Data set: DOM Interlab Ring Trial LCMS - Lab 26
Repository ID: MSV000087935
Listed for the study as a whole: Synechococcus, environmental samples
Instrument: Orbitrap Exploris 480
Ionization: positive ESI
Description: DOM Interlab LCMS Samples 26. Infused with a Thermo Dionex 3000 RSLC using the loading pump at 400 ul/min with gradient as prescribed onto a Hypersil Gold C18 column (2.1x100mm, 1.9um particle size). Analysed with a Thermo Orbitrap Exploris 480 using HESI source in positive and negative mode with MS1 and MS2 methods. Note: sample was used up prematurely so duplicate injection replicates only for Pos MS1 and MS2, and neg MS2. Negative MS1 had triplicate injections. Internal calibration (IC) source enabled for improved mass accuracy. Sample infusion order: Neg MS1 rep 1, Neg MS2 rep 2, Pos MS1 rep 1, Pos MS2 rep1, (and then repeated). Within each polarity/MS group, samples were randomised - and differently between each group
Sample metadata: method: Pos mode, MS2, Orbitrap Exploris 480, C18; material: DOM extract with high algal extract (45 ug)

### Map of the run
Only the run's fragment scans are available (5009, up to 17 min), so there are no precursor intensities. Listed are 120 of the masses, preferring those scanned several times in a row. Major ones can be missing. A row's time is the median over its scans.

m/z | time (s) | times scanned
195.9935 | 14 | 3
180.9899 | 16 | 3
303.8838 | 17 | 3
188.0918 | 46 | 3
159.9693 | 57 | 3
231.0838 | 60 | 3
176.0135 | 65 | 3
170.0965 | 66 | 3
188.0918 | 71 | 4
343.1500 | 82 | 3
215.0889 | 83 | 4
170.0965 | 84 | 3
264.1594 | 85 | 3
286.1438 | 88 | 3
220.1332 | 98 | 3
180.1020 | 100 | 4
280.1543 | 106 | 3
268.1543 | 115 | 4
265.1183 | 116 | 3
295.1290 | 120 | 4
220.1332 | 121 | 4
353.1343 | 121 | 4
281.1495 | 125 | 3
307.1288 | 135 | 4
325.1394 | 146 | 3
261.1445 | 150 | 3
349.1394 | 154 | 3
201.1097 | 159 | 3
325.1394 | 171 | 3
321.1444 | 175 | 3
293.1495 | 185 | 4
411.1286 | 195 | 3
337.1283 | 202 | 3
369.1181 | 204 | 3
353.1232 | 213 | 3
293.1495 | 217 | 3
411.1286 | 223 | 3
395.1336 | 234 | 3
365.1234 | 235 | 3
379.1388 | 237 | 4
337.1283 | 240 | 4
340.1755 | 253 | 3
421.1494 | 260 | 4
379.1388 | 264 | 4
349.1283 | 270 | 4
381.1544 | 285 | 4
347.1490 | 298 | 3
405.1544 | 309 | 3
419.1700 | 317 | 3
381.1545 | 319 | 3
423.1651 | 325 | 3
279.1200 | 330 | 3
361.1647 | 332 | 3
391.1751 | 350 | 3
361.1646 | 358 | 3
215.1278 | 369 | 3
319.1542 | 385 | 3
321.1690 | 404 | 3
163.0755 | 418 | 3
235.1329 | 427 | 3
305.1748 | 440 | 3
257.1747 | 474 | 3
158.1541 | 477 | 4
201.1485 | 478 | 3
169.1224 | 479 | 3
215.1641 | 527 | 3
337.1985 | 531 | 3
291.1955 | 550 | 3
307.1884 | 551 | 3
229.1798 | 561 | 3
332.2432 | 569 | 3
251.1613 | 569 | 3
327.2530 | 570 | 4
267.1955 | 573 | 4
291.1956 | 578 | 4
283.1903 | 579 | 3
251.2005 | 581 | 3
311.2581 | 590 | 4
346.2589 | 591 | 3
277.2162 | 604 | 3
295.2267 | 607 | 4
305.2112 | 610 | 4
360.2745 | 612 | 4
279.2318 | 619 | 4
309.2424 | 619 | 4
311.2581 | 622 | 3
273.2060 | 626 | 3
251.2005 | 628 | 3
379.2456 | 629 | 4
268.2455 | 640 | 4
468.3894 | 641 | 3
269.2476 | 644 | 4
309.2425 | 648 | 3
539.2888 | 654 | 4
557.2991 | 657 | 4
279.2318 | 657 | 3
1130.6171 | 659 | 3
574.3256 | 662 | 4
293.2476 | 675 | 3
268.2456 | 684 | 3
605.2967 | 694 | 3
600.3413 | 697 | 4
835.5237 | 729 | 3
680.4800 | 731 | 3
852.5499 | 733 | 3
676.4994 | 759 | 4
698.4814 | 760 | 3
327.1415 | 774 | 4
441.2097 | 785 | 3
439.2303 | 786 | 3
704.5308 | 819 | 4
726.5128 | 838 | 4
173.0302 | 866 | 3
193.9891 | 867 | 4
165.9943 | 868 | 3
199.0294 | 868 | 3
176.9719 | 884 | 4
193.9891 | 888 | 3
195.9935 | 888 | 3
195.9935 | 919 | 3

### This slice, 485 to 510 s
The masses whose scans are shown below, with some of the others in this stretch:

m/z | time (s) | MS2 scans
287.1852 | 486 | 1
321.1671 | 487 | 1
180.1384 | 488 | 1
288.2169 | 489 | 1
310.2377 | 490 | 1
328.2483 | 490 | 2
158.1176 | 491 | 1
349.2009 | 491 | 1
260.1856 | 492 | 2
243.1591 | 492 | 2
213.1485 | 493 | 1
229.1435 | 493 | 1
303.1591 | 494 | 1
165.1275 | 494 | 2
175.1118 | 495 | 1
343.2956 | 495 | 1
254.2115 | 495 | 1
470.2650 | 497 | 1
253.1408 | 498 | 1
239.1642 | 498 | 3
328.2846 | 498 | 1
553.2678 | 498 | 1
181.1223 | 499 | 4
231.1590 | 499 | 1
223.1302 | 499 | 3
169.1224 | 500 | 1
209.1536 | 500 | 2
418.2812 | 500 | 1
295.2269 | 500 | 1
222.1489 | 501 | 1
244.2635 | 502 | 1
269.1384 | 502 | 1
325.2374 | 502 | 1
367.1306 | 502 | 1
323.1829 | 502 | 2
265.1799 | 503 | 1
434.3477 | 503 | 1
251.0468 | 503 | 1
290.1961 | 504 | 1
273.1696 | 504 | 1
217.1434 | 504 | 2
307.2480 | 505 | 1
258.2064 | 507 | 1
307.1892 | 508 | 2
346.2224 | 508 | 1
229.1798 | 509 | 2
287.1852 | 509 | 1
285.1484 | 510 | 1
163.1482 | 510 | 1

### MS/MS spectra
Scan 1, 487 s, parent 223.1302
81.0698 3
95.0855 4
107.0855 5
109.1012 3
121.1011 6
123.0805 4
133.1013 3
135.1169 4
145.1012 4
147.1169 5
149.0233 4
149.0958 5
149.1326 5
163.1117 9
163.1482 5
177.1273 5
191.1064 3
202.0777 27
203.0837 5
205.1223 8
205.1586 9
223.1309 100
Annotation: Ion formula C11H20NaO3+; adduct and structure open. Another ion of the same compound would help confirm this.

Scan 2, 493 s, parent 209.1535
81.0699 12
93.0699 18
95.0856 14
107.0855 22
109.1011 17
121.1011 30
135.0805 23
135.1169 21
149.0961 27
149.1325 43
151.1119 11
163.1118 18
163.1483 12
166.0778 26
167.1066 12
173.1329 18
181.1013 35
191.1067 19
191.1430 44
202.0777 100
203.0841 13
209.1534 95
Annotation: C13H21O2+; most likely C13H20O2 as [M+H]+. No structure assigned.
Annotated peaks: 209.1534 = C13H21O2+ (precursor); 191.1430 = C13H19O+ loss of H2O; 173.1329 = C13H17+ loss of 2 H2O; 167.1066 = C10H15O2+ loss of C3H6; 163.1483 = C12H19+ loss of CH2O2; 163.1118 = C11H15O+ loss of C2H6O; 151.1119 = C10H15O+ loss of C3H6O; 149.1325 = C11H17+ loss of C2H4O2; 149.0961 = C10H13O+ loss of C3H8O; 135.1169 = C10H15+ loss of C3H6O2; 135.0805 = C9H11O+ loss of C4H10O; 109.1011 = C8H13+; 107.0855 = C8H11+; 95.0856 = C7H11+; 93.0699 = C7H9+; 81.0699 = C6H9+
Chance of each structure for C13H20O2 [M+H]+: CC(=O)C=CC12OC1(C)CCCC2(C)C: 0.16; something else: 0.84

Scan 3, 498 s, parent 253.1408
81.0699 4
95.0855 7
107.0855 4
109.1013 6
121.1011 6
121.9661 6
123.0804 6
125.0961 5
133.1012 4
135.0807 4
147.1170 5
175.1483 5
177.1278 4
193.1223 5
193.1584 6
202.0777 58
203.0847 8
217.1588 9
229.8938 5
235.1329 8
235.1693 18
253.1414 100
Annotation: Ion formula C12H22NaO4+; adduct and structure open. Another ion of the same compound would help confirm this.

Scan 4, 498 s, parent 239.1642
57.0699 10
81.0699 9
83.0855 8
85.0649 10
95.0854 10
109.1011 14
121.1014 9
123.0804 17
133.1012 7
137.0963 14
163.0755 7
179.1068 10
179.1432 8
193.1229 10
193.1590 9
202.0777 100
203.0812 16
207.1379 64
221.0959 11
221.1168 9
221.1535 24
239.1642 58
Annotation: Ion formula C14H23O3+; adduct and structure open.
Annotated peaks: 239.1642 = C14H23O3+ (precursor); 221.1535 = C14H21O2+ loss of H2O; 207.1379 = C13H19O2+ loss of CH4O; 193.1590 = C13H21O+ loss of CH2O2; 193.1229 = C12H17O2+ loss of C2H6O; 179.1432 = C12H19O+ loss of C2H4O2; 179.1068 = C11H15O2+ loss of C3H8O; 137.0963 = C9H13O+; 133.1012 = C10H13+; 109.1011 = C8H13+; 95.0854 = C7H11+; 85.0649 = C5H9O+; 83.0855 = C6H11+; 81.0699 = C6H9+; 57.0699 = C4H9+

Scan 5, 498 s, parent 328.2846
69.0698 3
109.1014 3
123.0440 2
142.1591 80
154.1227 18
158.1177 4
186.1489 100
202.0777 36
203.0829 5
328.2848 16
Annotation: Best ion formula, uncertain: C19H38NO3+.
Annotated peaks: 328.2848 = C19H38NO3+ (precursor); 186.1489 = C10H20NO2+; 154.1227 = C9H16NO+; 142.1591 = C9H20N+

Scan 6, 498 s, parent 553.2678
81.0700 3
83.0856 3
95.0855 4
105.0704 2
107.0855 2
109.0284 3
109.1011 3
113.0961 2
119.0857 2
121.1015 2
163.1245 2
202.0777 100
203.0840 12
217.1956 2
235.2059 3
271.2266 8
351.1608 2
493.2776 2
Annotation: Formula C23H38F2N4O9 ([M+H]+), rings plus double bonds: 6. No structure assigned.
Annotated peaks: 271.2266 = C16H31O3+

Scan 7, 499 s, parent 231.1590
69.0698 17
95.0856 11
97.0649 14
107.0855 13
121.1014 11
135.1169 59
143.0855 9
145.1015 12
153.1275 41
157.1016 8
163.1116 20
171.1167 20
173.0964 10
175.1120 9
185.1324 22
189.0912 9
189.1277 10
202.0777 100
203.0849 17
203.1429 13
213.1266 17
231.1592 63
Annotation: Ion formula C12H23O4+; adduct and structure open. A better scan would help confirm this.

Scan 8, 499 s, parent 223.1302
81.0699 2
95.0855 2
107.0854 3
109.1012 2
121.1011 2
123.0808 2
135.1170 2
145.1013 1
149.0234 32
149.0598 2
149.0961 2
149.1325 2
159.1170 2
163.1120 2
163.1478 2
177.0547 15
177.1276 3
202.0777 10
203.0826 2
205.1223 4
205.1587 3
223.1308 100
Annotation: Ion formula C11H20NaO3+; adduct and structure open. Another ion of the same compound would help confirm this.

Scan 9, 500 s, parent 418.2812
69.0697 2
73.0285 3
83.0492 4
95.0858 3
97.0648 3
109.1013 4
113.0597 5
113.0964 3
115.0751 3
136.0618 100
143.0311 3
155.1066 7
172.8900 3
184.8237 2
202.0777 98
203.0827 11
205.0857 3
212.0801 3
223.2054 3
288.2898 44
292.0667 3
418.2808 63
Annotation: Small ions: 155.1066 C9H15O2+, 136.0618 C5H6N5+. Commonly read as 136.0618 (protonated adenine), though other structures fit.

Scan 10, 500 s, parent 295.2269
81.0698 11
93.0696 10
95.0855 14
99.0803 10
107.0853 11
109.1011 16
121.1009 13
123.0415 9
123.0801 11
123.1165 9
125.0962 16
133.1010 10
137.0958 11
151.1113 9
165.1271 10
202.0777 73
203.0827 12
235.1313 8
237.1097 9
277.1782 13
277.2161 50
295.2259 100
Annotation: C18H31O3+; most likely C18H30O3 as [M+H]+. No structure assigned.
Annotated peaks: 295.2259 = C18H31O3+ (precursor); 277.2161 = C18H29O2+ loss of H2O; 165.1271 = C11H17O+; 151.1113 = C10H15O+; 137.0958 = C9H13O+; 133.1010 = C10H13+; 125.0962 = C8H13O+; 123.1165 = C9H15+; 109.1011 = C8H13+; 107.0853 = C8H11+; 99.0803 = C6H11O+; 95.0855 = C7H11+; 93.0696 = C7H9+; 81.0698 = C6H9+

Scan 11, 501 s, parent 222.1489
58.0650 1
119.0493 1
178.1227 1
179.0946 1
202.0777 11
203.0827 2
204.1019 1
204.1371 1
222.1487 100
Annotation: Ion formula C13H20NO2+; adduct and structure open. Another ion of the same compound would help confirm this.

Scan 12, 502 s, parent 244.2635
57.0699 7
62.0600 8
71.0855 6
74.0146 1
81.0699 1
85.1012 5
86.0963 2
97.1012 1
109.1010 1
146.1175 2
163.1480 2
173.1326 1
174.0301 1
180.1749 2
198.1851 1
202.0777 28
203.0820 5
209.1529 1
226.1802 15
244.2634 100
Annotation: Best ion formula, uncertain: C15H34NO+. This spectrum alone may not be enough to confirm it.

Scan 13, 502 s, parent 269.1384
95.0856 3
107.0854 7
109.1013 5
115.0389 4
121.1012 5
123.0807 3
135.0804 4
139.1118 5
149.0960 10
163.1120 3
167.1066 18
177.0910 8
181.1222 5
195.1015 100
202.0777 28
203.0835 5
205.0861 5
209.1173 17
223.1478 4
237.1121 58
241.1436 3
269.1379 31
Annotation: Ion formula C14H21O5+; adduct and structure open.
Annotated peaks: 269.1379 = C14H21O5+ (precursor); 237.1121 = C13H17O4+ loss of CH4O; 209.1173 = C12H17O3+ loss of C2H4O2; 205.0861 = C12H13O3+; 195.1015 = C11H15O3+ loss of C3H6O2; 181.1222 = C11H17O2+ loss of C3H4O3; 177.0910 = C11H13O2+ loss of C3H8O3; 167.1066 = C10H15O2+; 149.0960 = C10H13O+; 139.1118 = C9H15O+; 109.1013 = C8H13+; 107.0854 = C8H11+

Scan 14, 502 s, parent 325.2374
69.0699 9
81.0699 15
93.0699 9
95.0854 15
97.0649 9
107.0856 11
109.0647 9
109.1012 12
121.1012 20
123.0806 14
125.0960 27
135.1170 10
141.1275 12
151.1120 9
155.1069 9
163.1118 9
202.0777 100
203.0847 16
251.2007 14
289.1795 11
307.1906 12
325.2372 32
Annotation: Best ion formula, uncertain: C19H33O4+. A better scan would help confirm this.
Annotated peaks: 325.2372 = C19H33O4+ (precursor); 251.2007 = C16H27O2+ loss of C3H6O2; 163.1118 = C11H15O+; 155.1069 = C9H15O2+; 151.1120 = C10H15O+; 141.1275 = C9H17O+; 135.1170 = C10H15+; 125.0960 = C8H13O+; 109.1012 = C8H13+; 109.0647 = C7H9O+; 107.0856 = C8H11+; 97.0649 = C6H9O+; 95.0854 = C7H11+; 93.0699 = C7H9+; 81.0699 = C6H9+; 69.0699 = C5H9+

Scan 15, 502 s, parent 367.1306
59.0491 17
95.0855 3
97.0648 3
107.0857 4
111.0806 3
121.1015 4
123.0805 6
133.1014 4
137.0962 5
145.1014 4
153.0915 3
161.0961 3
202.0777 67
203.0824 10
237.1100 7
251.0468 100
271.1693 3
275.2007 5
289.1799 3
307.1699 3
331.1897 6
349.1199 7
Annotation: Formula candidates: C18H24O6P+ 0.76. The first would be C18H23O6P as [M+H]+. If C18H24O6P+: fragments: 349.1199 C18H22O5P+, 251.0468 C12H12O4P+, 137.0962 C9H13O+, 133.1014 C10H13+, 107.0857 C8H11+, 59.0491 C3H7O+.

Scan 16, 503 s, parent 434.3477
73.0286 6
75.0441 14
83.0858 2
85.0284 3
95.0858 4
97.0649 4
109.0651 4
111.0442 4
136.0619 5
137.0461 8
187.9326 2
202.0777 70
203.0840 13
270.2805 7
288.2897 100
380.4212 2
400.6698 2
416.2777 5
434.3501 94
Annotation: Ion formula C23H48NO6+; adduct and structure open. A better scan would help confirm this.
Annotated peaks: 434.3501 = C23H48NO6+ (precursor); 288.2897 = C17H38NO2+; 75.0441 = C3H7O2+; 73.0286 = C3H5O2+

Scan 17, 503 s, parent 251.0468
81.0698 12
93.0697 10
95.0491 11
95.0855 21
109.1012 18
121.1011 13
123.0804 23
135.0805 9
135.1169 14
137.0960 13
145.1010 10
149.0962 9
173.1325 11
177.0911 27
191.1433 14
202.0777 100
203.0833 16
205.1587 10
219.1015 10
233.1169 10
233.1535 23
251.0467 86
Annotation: Small ions: 135.0805 C9H11O+, 95.0491 C6H7O+, 93.0697 C7H9+, 81.0698 C6H9+.

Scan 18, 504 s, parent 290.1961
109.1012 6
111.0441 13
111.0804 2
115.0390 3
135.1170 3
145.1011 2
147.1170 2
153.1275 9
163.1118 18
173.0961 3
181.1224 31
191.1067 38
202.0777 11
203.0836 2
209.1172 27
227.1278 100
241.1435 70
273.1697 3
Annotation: Ion formula C14H28NO5+; adduct and structure open.
Annotated peaks: 241.1435 = C13H21O4+; 227.1278 = C12H19O4+; 209.1172 = C12H17O3+; 191.1067 = C12H15O2+; 181.1224 = C11H17O2+; 163.1118 = C11H15O+; 153.1275 = C10H17O+; 111.0441 = C6H7O2+; 109.1012 = C8H13+

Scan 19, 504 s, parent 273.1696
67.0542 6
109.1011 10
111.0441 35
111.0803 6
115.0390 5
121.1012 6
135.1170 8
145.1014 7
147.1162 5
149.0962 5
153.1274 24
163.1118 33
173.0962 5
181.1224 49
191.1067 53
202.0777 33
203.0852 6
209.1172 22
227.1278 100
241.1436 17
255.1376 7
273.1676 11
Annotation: C14H25O5+; most likely C14H24O5 as [M+H]+. No structure assigned.
Annotated peaks: 273.1676 = C14H25O5+ (precursor); 241.1436 = C13H21O4+ loss of CH4O; 227.1278 = C12H19O4+ loss of C2H6O; 209.1172 = C12H17O3+; 191.1067 = C12H15O2+; 181.1224 = C11H17O2+ loss of C3H8O3; 173.0962 = C12H13O+; 163.1118 = C11H15O+; 153.1274 = C10H17O+; 149.0962 = C10H13O+; 147.1162 = C11H15+; 145.1014 = C11H13+; 135.1170 = C10H15+; 115.0390 = C5H7O3+; 111.0803 = C7H11O+; 111.0441 = C6H7O2+; 109.1011 = C8H13+; 67.0542 = C5H7+

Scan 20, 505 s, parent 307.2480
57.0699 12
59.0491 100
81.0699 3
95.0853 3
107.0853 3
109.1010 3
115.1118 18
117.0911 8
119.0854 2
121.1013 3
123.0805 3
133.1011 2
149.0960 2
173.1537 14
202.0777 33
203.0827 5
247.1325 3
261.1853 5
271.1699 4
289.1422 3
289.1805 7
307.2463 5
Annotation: C16H35O5+; most likely C16H34O5 as [M+H]+. No structure assigned.
Annotated peaks: 307.2463 = C16H35O5+ (precursor); 173.1537 = C10H21O2+; 117.0911 = C6H13O2+; 115.1118 = C7H15O+; 59.0491 = C3H7O+; 57.0699 = C4H9+
Chance of each structure for C16H34O5 [M+H]+: 3-[3-[3-(3-butoxypropoxy)propoxy]propoxy]propan-1-ol, CCCCOCCCOCCCOCCCOCCCO: 0.22; CCCCOCC(C)OCC(C)OCC(C)OCC(C)O: 0.13; something else: 0.65

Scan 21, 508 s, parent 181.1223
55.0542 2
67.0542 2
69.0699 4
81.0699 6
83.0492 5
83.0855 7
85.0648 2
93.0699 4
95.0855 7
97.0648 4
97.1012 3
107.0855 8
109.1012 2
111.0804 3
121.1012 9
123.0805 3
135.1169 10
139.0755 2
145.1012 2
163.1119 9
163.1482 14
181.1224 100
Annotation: C11H17O2+; most likely C11H16O2 as [M+H]+. No structure assigned.
Annotated peaks: 181.1224 = C11H17O2+ (precursor); 163.1119 = C11H15O+ loss of H2O; 145.1012 = C11H13+ loss of 2 H2O; 139.0755 = C8H11O2+ loss of C3H6; 135.1169 = C10H15+ loss of CH2O2; 111.0804 = C7H11O+ loss of C4H6O; 109.1012 = C8H13+ loss of C3H4O2; 107.0855 = C8H11+ loss of C3H6O2; 97.1012 = C7H13+ loss of C4H4O2; 97.0648 = C6H9O+ loss of C5H8O; 95.0855 = C7H11+ loss of C4H6O2; 93.0699 = C7H9+ loss of C4H8O2; 85.0648 = C5H9O+ loss of C6H8O; 83.0855 = C6H11+ loss of C5H6O2; 83.0492 = C5H7O+ loss of C6H10O; 81.0699 = C6H9+; 69.0699 = C5H9+; 67.0542 = C5H7+; 55.0542 = C4H7+

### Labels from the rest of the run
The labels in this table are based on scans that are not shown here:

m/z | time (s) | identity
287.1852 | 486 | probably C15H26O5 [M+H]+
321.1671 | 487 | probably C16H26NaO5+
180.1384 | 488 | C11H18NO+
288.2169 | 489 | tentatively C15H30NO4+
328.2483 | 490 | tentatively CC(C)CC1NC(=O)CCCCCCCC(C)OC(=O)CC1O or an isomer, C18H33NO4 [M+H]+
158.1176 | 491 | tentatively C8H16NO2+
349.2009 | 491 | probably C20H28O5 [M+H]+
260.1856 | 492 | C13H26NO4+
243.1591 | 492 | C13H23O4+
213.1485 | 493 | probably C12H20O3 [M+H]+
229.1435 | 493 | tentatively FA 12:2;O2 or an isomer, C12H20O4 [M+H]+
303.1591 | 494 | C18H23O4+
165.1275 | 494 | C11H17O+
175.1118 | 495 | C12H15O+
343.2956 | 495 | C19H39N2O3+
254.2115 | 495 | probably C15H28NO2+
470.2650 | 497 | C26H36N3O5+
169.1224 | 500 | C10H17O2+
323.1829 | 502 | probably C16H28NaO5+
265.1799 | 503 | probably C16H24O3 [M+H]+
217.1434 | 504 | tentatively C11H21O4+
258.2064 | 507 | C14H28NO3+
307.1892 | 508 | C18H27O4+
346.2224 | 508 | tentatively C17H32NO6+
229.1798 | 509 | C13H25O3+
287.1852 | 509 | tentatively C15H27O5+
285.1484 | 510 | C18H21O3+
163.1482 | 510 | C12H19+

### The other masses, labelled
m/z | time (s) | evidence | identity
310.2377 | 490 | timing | probably [M+H-H2O]+ of the molecule that gives 328.2483 (tentatively CC(C)CC1NC(=O)CCCCCCCC(C)OC(=O)CC1O or an isomer)
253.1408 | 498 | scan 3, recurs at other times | probably C12H22NaO4+ (perhaps background, or a peak's tail)
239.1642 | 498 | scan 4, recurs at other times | C14H23O3+ (perhaps background, or a peak's tail)
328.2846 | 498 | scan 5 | tentatively C19H38NO3+
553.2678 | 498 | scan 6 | probably C23H38F2N4O9 [M+H]+
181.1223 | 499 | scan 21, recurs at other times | probably C11H16O2 [M+H]+ (perhaps background, or a peak's tail)
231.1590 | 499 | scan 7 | probably C12H23O4+
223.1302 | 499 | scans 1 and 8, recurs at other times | probably C11H20NaO3+ (perhaps background, or a peak's tail)
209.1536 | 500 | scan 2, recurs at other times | probably C13H20O2 [M+H]+ (perhaps background, or a peak's tail)
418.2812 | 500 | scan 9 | no label
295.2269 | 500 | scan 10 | probably C18H30O3 [M+H]+
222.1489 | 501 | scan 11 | probably C13H20NO2+
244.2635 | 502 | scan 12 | tentatively C15H34NO+
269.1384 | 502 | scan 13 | C14H21O5+
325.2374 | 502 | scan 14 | tentatively C19H33O4+
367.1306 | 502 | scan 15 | no label
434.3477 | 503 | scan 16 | probably C23H48NO6+
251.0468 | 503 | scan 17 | no label
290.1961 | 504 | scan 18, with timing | probably [M+NH4]+ of the molecule that gives 273.1696 (C14H24O5)
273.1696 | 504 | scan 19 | probably C14H24O5 [M+H]+
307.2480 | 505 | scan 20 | probably C16H34O5 [M+H]+

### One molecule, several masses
- At 490 s, 2 masses probably come from one molecule, tentatively CC(C)CC1NC(=O)CCCCCCCC(C)OC(=O)CC1O or an isomer (C18H33NO4): 328.2483 [M+H]+ and 310.2377 [M+H-H2O]+.
- At 504 s, 2 masses probably come from one molecule, C14H24O5: 273.1696 [M+H]+ and 290.1961 [M+NH4]+.